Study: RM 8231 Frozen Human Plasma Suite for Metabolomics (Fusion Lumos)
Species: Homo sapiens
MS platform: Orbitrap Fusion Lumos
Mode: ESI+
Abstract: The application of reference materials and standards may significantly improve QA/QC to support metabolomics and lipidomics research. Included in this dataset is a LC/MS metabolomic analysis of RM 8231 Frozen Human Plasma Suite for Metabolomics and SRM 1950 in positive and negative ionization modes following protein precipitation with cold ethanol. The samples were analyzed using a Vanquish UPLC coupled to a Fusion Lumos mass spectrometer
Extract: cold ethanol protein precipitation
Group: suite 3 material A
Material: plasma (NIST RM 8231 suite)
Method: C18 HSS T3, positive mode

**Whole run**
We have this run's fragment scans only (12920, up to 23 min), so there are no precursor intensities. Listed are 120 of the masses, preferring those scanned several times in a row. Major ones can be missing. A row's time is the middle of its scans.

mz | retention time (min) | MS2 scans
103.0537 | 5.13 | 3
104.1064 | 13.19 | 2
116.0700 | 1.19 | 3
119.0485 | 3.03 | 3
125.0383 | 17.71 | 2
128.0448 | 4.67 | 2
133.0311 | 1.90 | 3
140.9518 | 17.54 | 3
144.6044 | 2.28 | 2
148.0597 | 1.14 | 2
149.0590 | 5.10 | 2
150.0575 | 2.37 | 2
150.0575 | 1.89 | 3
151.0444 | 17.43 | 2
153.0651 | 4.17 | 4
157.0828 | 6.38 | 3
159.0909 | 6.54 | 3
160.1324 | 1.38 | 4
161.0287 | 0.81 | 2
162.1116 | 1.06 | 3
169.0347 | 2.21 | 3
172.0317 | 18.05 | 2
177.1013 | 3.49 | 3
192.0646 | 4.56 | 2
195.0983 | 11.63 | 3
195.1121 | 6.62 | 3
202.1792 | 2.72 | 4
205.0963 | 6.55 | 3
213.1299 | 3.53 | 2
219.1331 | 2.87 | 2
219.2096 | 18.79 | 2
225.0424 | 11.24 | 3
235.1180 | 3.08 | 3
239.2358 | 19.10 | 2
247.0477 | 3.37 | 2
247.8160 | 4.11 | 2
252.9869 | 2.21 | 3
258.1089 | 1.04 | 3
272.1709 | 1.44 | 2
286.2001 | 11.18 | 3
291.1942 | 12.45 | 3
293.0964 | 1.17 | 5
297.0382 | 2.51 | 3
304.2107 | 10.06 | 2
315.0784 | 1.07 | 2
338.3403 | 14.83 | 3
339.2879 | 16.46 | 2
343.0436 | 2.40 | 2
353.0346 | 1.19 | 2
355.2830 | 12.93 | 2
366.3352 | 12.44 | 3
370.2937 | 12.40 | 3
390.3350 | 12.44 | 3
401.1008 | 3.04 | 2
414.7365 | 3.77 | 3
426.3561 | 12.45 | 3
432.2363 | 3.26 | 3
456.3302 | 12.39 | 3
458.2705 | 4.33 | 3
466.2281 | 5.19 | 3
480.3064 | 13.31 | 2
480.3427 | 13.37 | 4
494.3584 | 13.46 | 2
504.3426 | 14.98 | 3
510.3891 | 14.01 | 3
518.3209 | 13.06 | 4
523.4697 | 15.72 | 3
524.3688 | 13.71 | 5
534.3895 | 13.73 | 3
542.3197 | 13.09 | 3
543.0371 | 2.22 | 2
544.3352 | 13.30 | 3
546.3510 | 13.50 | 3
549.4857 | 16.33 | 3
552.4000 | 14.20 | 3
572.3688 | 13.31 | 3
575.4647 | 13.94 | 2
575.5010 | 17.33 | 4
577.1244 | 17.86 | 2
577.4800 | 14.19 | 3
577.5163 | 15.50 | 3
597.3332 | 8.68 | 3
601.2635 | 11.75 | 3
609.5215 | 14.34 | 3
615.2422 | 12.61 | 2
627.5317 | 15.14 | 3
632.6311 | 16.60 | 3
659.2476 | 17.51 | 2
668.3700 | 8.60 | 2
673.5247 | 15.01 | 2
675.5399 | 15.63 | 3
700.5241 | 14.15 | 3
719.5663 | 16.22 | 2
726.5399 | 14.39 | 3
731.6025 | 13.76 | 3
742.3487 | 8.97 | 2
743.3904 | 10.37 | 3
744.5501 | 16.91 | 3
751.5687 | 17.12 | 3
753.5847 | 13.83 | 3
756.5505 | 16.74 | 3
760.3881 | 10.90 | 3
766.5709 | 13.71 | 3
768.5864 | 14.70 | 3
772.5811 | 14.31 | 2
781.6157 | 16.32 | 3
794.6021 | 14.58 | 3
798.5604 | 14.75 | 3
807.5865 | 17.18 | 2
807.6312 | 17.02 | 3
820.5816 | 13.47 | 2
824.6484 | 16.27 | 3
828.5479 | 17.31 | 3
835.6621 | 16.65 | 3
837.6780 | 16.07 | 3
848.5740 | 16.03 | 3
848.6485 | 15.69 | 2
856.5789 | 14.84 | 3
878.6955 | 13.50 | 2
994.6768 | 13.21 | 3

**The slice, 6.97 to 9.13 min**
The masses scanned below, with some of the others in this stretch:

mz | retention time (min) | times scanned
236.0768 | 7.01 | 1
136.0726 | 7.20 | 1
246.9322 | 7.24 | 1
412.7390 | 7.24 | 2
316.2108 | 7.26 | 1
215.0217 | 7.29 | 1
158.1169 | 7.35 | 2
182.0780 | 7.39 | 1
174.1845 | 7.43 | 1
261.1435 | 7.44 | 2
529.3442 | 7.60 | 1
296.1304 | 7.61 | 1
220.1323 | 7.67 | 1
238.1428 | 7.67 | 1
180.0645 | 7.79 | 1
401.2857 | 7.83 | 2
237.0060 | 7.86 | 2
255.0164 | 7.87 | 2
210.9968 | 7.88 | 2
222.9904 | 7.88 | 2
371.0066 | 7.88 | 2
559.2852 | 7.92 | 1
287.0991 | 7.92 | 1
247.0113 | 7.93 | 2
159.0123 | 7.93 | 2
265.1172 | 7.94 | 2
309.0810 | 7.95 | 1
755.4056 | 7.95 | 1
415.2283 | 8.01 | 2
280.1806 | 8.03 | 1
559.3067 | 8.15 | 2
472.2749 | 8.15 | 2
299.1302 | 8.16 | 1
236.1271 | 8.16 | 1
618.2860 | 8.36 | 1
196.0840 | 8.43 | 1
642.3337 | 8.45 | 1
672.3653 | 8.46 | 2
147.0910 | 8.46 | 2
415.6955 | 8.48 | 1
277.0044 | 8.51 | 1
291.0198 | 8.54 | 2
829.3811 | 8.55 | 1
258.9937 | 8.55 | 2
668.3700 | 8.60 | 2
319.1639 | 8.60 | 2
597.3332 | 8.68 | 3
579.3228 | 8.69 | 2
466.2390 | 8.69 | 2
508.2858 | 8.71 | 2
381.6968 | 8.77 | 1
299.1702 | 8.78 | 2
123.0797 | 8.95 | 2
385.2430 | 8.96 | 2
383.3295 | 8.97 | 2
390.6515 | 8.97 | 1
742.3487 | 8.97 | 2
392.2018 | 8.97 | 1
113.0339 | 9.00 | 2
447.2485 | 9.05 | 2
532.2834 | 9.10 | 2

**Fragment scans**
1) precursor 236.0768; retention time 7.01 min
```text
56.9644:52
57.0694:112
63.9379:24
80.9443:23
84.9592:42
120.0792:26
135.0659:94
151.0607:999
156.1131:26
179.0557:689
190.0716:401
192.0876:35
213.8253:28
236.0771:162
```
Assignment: C9H10N5O3+; most likely C9H9N5O3 as [M+H]+. No structure assigned. Confidence 0.98.
Fragment ions:
  135.0659: C6H7N4+
  151.0607: C6H7N4O+ (C3H3NO2 lost)
  179.0557: C7H7N4O2+ (C2H3NO lost)
  190.0716: C8H8N5O+ (CH2O2 lost)
  236.0771: C9H10N5O3+ precursor
Chance of each structure for C9H9N5O3 [M+H]+:
  Cn1cnc2c(C(=O)NCC(=O)O)ncnc21 (in silico) 0.13
  none of these 0.87

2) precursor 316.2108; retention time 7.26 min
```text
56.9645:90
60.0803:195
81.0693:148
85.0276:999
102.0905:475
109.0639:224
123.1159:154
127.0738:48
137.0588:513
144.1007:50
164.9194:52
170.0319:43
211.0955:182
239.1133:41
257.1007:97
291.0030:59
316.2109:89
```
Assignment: [M+H]+ of CAR 9:1;O, C16H29NO5 (rule-based lipid annotation).
Fragment ions:
  60.0803: C3H10N+
  81.0693: C6H9+
  85.0276: C4H5O2+
  102.0905: C5H12NO+
  109.0639: C7H9O+
  123.1159: C9H15+
  127.0738: C7H11O2+
  137.0588: C8H9O2+
  144.1007: C7H14NO2+
  316.2109: C16H30NO5+ precursor

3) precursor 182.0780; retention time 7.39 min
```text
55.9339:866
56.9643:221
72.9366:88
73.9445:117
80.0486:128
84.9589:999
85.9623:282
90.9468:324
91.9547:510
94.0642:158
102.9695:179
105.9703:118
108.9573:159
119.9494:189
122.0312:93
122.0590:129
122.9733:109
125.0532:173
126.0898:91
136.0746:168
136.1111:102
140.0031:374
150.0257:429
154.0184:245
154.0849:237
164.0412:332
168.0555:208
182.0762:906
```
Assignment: Ion formula probably C7H13NNaO3+. This ion alone may not settle the call. Some main peaks are unassigned, so the spectrum may be mixed.

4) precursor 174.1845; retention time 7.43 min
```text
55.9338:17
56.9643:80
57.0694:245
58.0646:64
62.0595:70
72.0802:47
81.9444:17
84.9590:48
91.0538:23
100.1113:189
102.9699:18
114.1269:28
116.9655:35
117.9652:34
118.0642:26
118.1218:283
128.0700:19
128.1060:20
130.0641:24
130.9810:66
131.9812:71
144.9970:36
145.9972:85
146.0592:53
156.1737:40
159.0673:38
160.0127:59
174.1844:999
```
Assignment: C10H24NO+; most likely C10H23NO as [M+H]+. No structure assigned. Confidence 0.92.
Fragment ions:
  57.0694: C4H9+
  58.0646: C3H8N+
  62.0595: C2H8NO+
  72.0802: C4H10N+
  100.1113: C6H14N+ (C4H10O lost)
  114.1269: C7H16N+ (C3H8O lost)
  118.1218: C6H16NO+ (C4H8 lost)
  156.1737: C10H22N+ (H2O lost)
  174.1844: C10H24NO+ precursor
Chance of each structure for C10H23NO [M+H]+:
  2-(dibutylamino)ethanol, CCCCN(CCO)CCCC 0.46
  none of these 0.54

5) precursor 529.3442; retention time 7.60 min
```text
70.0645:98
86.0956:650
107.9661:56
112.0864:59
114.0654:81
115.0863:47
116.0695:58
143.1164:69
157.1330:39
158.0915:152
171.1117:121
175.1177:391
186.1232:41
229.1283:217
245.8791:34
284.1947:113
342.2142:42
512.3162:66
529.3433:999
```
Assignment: C23H45N8O6+; most likely C23H44N8O6 as [M+H]+. No structure assigned. Confidence 0.92.
Fragment ions:
  70.0645: C4H8N+
  86.0956: C5H12N+
  112.0864: C5H10N3+
  114.0654: C4H8N3O+
  115.0863: C5H11N2O+
  116.0695: C5H10NO2+
  143.1164: C7H15N2O+
  157.1330: C8H17N2O+
  158.0915: C6H12N3O2+
  171.1117: C8H15N2O2+
  175.1177: C6H15N4O2+
  229.1283: C9H17N4O3+
  284.1947: C14H26N3O3+
  342.2142: C20H28N3O2+
  512.3162: C23H42N7O6+ (NH3 lost)
  529.3433: C23H45N8O6+ precursor

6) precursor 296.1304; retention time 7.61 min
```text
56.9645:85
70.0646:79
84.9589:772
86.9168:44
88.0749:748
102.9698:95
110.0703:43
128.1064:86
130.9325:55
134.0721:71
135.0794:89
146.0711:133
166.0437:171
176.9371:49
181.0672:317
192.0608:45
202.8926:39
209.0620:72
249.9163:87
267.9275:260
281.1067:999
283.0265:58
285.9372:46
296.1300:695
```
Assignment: C15H22NO3S+; most likely C15H21NO3S as [M+H]+. No structure assigned. Confidence 0.92.
Fragment ions:
  70.0646: C4H8N+
  88.0749: C4H10NO+
  128.1064: C7H14NO+
  135.0794: C9H11O+
  146.0711: C10H10O+•
  166.0437: C9H10OS+•
  181.0672: C10H13OS+
  209.0620: C11H13O2S+ (C4H9NO lost)
  281.1067: C14H19NO3S+•
  296.1300: C15H22NO3S+ precursor
Chance of each structure for C15H21NO3S [M+H]+:
  CS(=O)c1ccc(C(=O)C(C)(C)N2CCOCC2)cc1 (in silico) 0.17
  none of these 0.83

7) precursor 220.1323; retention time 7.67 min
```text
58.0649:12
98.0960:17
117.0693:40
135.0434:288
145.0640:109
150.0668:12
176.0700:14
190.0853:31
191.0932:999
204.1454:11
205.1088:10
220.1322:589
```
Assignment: Composition C13H18NO2+; not identified further. Confidence 1.00. Likely class: Benzodioxoles.
Fragment ions:
  117.0693: C9H9+
  135.0434: C8H7O2+ (C5H11N lost)
  145.0640: C10H9O+ (C3H9NO lost)
  191.0932: C11H13NO2+•
  220.1322: C13H18NO2+ precursor

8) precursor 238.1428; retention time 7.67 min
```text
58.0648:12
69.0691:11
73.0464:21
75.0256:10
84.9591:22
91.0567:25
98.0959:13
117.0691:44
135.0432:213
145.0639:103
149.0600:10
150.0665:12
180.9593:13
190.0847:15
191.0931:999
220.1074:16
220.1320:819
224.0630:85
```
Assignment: C13H20NO3+; most likely C13H19NO3 as [M+H]+. No structure assigned. Confidence 1.00.
Fragment ions:
  117.0691: C9H9+
  135.0432: C8H7O2+
  145.0639: C10H9O+
  191.0931: C11H13NO2+•
  220.1320: C13H18NO2+ (H2O lost)
Chance of each structure for C13H19NO3 [M+H]+:
  1-(1,3-benzodioxol-5-yl)-2-(ethylamino)butan-1-ol, CCNC(CC)C(O)c1ccc2c(c1)OCO2 (in silico) 0.17
  none of these 0.83

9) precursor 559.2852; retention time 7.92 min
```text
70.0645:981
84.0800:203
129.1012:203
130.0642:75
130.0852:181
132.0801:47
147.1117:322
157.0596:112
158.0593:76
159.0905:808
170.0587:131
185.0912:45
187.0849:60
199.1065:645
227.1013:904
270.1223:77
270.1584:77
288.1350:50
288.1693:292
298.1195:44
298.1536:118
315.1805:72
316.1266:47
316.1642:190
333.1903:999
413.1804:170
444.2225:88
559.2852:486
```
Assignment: C27H39N6O7+; most likely C27H38N6O7 as [M+H]+. No structure assigned. Confidence 1.00.
Fragment ions:
  70.0645: C4H8N+
  84.0800: C5H10N+
  129.1012: C6H13N2O+
  130.0642: C9H8N+
  130.0852: C6H12NO2+
  132.0801: C9H10N+
  147.1117: C6H15N2O2+
  157.0596: C6H9N2O3+
  158.0593: C10H8NO+
  159.0905: C10H11N2+
  170.0587: C11H8NO+
  185.0912: C8H13N2O3+
  187.0849: C11H11N2O+
  199.1065: C9H15N2O3+
  270.1223: C15H16N3O2+
  270.1584: C16H20N3O+
  288.1693: C16H22N3O2+
  298.1195: C21H16NO+
  298.1536: C17H20N3O2+
  316.1266: C16H18N3O4+
  333.1903: C17H25N4O3+
  559.2852: C27H39N6O7+ precursor
Chance of each structure for C27H38N6O7 [M+H]+:
  NCCCCC(NC(=O)C(Cc1c[nH]c2ccccc12)NC(=O)C(CCC(=O)O)NC(=O)C1CCCN1)C(=O)O (in silico) 0.15
  none of these 0.85

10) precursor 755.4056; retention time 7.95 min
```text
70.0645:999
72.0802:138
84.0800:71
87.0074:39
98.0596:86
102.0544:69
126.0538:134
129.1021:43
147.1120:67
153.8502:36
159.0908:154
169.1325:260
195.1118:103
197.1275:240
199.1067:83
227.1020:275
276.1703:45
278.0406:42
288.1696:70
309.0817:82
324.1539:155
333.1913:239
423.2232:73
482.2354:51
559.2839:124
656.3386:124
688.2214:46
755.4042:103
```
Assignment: C37H55N8O9+; most likely C37H54N8O9 as [M+H]+. No structure assigned. Confidence 0.98.
Fragment ions:
  70.0645: C4H8N+
  72.0802: C4H10N+
  84.0800: C5H10N+
  98.0596: C5H8NO+
  102.0544: C4H8NO2+
  126.0538: C6H8NO2+
  129.1021: C6H13N2O+
  147.1120: C6H15N2O2+
  159.0908: C10H11N2+
  169.1325: C9H17N2O+
  195.1118: C10H15N2O2+
  197.1275: C10H17N2O2+
  199.1067: C9H15N2O3+
  227.1020: C11H11N6+
  755.4042: C37H55N8O9+ precursor

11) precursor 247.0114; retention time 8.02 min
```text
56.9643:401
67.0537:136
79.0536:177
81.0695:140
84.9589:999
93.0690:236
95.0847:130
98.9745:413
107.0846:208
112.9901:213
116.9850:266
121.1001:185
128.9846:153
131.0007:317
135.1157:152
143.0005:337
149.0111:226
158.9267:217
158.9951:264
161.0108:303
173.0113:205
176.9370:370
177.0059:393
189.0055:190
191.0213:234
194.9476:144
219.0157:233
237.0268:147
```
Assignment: Likely calcium adduct ion: CaC7H11O7+. Confidence 0.58.

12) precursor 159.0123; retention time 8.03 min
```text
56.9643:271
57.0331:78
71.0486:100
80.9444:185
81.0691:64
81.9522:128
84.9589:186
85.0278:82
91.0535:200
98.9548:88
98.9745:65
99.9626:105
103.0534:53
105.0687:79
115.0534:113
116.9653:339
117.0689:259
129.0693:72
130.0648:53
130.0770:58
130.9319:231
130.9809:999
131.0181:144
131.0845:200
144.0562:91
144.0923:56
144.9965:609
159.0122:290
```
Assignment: Losses from the precursor: CO to 131.0181, C2H4 to 130.9809, C3H6 to 116.9653. Low-mass fragments fit 85.0278 C4H5O2+, 71.0486 C4H7O+, 57.0331 C3H5O+.

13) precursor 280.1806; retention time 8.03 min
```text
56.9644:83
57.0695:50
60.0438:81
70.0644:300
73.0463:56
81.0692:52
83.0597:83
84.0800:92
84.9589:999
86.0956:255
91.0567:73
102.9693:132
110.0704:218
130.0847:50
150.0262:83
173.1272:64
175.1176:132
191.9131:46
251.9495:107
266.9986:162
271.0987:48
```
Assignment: Low-mass fragments fit 173.1272 C8H17N2O2+, 110.0704 C5H8N3+, 86.0956 C5H12N+, 84.0800 C5H10N+, 83.0597 C4H7N2+, 81.0692 C6H9+, 70.0644 C4H8N+, 60.0438 C2H6NO+, 57.0695 C4H9+. Often a marker: 110.0704 (histidine immonium), 86.0956 (leucine or isoleucine immonium), 70.0644 (proline immonium); isomers are possible.

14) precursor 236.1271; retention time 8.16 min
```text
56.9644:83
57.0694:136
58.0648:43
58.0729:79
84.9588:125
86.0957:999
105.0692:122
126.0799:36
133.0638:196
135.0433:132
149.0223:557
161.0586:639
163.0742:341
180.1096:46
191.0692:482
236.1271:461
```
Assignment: C13H18NO3+; most likely C13H17NO3 as [M+H]+. No structure assigned. Confidence 0.99.
Fragment ions:
  57.0694: C4H9+
  58.0648: C3H8N+
  86.0957: C5H12N+
  105.0692: C8H9+
  133.0638: C9H9O+
  135.0433: C8H7O2+
  149.0223: C8H5O3+ (C5H13N lost)
  161.0586: C10H9O2+ (C3H9NO lost)
  163.0742: C10H11O2+ (C3H7NO lost)
  191.0692: C11H11O3+ (C2H7N lost)
  236.1271: C13H18NO3+ precursor
Chance of each structure for C13H17NO3 [M+H]+:
  Dibutylone, CCC(C(=O)c1ccc2c(c1)OCO2)N(C)C 0.49
  Eutylone, CCNC(CC)C(=O)c1ccc2c(c1)OCO2 0.12
  none of these 0.39

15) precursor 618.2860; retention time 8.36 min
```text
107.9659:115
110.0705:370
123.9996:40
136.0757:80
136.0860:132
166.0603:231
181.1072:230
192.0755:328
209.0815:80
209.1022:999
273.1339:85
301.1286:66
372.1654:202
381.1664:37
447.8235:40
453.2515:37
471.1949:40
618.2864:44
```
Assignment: C28H40N7O9+; most likely C28H39N7O9 as [M+H]+. No structure assigned. Confidence 0.99. Likely class: Polypeptides.
Fragment ions:
  110.0705: C5H8N3+
  136.0860: C7H10N3+
  166.0603: C7H8N3O2+
  181.1072: C8H13N4O+
  192.0755: C9H10N3O2+
  209.0815: C12H9N4+
  209.1022: C9H13N4O2+
  372.1654: C20H24N2O5+•
  618.2864: C28H40N7O9+ precursor

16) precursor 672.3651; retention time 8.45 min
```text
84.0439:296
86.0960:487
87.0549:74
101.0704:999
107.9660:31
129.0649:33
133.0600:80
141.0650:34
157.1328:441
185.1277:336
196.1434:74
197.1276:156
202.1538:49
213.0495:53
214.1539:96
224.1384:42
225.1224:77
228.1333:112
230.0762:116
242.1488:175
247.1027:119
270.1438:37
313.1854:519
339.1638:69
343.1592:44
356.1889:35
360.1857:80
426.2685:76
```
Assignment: C28H50N9O10+; most likely C28H49N9O10 as [M+H]+. No structure assigned. Confidence 0.99. Likely class: Carboxylic acids and derivatives.
Fragment ions:
  84.0439: C4H6NO+
  86.0960: C5H12N+
  87.0549: C3H7N2O+
  101.0704: C4H9N2O+
  133.0600: C4H9N2O3+
  157.1328: C8H17N2O+
  185.1277: C9H17N2O2+
  196.1434: C10H18N3O+
  197.1276: C10H17N2O2+
  202.1538: C9H20N3O2+
  214.1539: C10H20N3O2+
  224.1384: C11H18N3O2+
  225.1224: C11H17N2O3+
  228.1333: C10H18N3O3+
  242.1488: C11H20N3O3+
  426.2685: C20H36N5O5+

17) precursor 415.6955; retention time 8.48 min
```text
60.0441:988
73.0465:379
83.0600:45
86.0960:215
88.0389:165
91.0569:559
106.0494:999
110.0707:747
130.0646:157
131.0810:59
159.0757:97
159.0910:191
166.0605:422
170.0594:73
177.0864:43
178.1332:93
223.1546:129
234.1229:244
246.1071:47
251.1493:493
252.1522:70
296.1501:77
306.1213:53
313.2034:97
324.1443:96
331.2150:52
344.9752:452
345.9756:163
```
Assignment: Low-mass fragments fit 159.0910 C10H11N2+, 159.0757 C6H11N2O3+, 131.0810 C5H11N2O2+, 130.0646 C9H8N+, 110.0707 C5H8N3+, 106.0494 C3H8NO3+, 88.0389 C3H6NO2+, 86.0960 C5H12N+, 60.0441 C2H6NO+. Often a marker: 159.0910 (tryptophan immonium), 130.0646 (indole methylene), 110.0707 (histidine immonium); isomers are possible.

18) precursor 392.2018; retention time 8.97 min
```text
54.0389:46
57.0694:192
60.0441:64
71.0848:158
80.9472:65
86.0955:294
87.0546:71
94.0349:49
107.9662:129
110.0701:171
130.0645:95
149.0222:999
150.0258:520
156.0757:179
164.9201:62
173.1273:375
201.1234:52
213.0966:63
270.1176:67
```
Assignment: Low-mass fragments fit 173.1273 C8H17N2O2+, 156.0757 C6H10N3O2+, 130.0645 C9H8N+, 110.0701 C5H8N3+, 87.0546 C3H7N2O+, 86.0955 C5H12N+, 71.0848 C5H11+, 60.0441 C2H6NO+, 57.0694 C4H9+. Often a marker: 110.0701 (histidine immonium), 86.0955 (leucine or isoleucine immonium); isomers are possible.

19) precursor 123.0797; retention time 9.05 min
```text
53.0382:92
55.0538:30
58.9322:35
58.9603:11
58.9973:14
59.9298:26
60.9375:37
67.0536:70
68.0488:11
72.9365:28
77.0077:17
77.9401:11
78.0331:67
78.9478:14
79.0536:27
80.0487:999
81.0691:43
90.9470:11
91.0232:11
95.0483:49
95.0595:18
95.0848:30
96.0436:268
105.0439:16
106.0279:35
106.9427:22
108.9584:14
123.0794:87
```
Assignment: Ion formula probably C8H11O+. This ion alone may not settle the call. Some main peaks are unassigned, so the spectrum may be mixed.

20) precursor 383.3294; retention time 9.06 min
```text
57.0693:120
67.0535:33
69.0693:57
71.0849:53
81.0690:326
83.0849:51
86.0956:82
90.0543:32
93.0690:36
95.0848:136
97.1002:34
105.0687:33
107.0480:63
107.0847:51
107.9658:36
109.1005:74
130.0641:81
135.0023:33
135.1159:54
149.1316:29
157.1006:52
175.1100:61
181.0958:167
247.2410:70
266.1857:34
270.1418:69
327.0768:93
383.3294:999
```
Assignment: Low-mass fragments fit 149.1316 C11H17+, 135.1159 C10H15+, 130.0641 C9H8N+, 109.1005 C8H13+, 107.0847 C8H11+, 107.0480 C7H7O+, 105.0687 C8H9+, 97.1002 C7H13+, 95.0848 C7H11+, 93.0690 C7H9+, 90.0543 C3H8NO2+, 86.0956 C5H12N+, 83.0849 C6H11+, 81.0690 C6H9+, 71.0849 C5H11+, 69.0693 C5H9+, 67.0535 C5H7+, 57.0693 C4H9+. Often a marker: 130.0641 (indole methylene), 86.0956 (leucine or isoleucine immonium); isomers are possible.

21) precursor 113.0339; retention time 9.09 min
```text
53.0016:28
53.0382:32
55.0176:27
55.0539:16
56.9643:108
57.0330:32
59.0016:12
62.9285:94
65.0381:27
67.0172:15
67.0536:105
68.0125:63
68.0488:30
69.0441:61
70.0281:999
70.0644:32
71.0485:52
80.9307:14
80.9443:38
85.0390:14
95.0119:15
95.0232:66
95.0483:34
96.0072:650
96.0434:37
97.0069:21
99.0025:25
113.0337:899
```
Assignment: [M+H]+ of C4H4N2O2; best candidate, uncertain: Uracil, O=c1cc[nH]c(=O)[nH]1. Confidence 0.61. Likely class: Diazines.
Fragment ions:
  68.0125: C3H2NO+ (CH3NO lost)
  69.0441: C3H5N2+ (CO2 lost)
  70.0281: C3H4NO+ (HNCO lost)
  95.0232: C4H3N2O+ (H2O lost)
  96.0072: C4H2NO2+ (NH3 lost)
  113.0337: C4H5N2O2+ precursor
Chance of each structure for C4H4N2O2 [M+H]+:
  Uracil, O=c1cc[nH]c(=O)[nH]1 0.61
  none of these 0.39

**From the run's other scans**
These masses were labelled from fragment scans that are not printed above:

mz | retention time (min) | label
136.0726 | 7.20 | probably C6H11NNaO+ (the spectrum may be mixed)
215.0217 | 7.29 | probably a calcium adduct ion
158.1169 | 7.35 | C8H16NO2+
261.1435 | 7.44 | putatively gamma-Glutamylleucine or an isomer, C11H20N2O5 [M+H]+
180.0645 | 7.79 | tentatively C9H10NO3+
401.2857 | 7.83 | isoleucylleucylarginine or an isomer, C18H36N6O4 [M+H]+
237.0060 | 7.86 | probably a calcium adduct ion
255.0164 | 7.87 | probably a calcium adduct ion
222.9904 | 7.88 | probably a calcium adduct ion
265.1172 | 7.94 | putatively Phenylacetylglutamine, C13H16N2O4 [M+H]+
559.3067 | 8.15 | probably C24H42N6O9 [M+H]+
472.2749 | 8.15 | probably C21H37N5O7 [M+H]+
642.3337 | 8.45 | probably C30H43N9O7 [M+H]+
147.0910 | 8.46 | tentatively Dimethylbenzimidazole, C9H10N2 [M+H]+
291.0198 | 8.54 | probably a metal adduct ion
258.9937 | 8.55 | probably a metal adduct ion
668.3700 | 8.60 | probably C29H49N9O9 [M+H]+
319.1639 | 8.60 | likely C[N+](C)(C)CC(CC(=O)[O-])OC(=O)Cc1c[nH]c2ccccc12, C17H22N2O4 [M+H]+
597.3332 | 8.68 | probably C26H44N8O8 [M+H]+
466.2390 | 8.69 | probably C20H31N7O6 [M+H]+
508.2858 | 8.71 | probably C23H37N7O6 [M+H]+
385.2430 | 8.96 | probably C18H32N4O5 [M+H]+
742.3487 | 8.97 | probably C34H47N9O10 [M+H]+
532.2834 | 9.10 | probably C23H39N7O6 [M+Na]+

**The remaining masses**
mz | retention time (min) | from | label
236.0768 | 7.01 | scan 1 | probably C9H9N5O3 [M+H]+
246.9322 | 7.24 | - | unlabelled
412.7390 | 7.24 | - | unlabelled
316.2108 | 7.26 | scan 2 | CAR 9:1;O, C16H29NO5 [M+H]+
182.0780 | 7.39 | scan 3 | tentatively C7H13NNaO3+ (the spectrum may be mixed)
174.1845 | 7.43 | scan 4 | probably C10H23NO [M+H]+
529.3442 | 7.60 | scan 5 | probably C23H44N8O6 [M+H]+
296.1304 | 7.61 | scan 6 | probably C15H21NO3S [M+H]+
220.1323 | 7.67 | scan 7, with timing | probably [M+H-H2O]+ of the molecule that gives 238.1428 (C13H19NO3)
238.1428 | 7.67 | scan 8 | probably C13H19NO3 [M+H]+
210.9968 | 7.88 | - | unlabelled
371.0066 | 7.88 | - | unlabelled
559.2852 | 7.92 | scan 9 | probably C27H38N6O7 [M+H]+
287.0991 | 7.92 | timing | probably [M+Na]+ of the molecule that gives 265.1172 (putatively Phenylacetylglutamine)
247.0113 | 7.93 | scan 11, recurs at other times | probably a calcium adduct ion (perhaps background, or a peak's tail)
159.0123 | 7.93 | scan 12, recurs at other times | unlabelled (perhaps background, or a peak's tail)
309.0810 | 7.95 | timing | probably [M+2Na-H]+ of the molecule that gives 265.1172 (putatively Phenylacetylglutamine)
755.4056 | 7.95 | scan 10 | probably C37H54N8O9 [M+H]+
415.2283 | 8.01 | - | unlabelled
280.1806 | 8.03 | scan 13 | unlabelled
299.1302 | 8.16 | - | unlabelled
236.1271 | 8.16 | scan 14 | probably C13H17NO3 [M+H]+
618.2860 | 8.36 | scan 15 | probably C28H39N7O9 [M+H]+
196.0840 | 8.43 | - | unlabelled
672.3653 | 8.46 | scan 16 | probably C28H49N9O10 [M+H]+
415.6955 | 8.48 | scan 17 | unlabelled
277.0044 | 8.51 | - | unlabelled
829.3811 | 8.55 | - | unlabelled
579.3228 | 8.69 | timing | probably [M+H-H2O]+ of the molecule that gives 597.3332 (C26H44N8O8)
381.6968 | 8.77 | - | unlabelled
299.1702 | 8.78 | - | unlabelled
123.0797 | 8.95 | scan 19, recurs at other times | tentatively C8H11O+ (the spectrum may be mixed) (perhaps background, or a peak's tail)
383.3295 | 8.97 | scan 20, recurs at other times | unlabelled (perhaps background, or a peak's tail)
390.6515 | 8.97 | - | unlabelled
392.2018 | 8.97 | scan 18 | unlabelled
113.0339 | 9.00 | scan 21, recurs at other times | tentatively Uracil, C4H4N2O2 [M+H]+ (perhaps background, or a peak's tail)
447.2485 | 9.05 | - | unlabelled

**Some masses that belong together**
- At 7.67 min, 2 masses probably come from one molecule, C13H19NO3: 238.1428 [M+H]+ and 220.1323 [M+H-H2O]+.
- At 7.94 min, 3 masses probably come from one molecule, putatively Phenylacetylglutamine (C13H16N2O4): 265.1172 [M+H]+, 287.0991 [M+Na]+ and 309.0810 [M+2Na-H]+.
- At 8.68 min, 2 masses probably come from one molecule, C26H44N8O8: 597.3332 [M+H]+ and 579.3228 [M+H-H2O]+.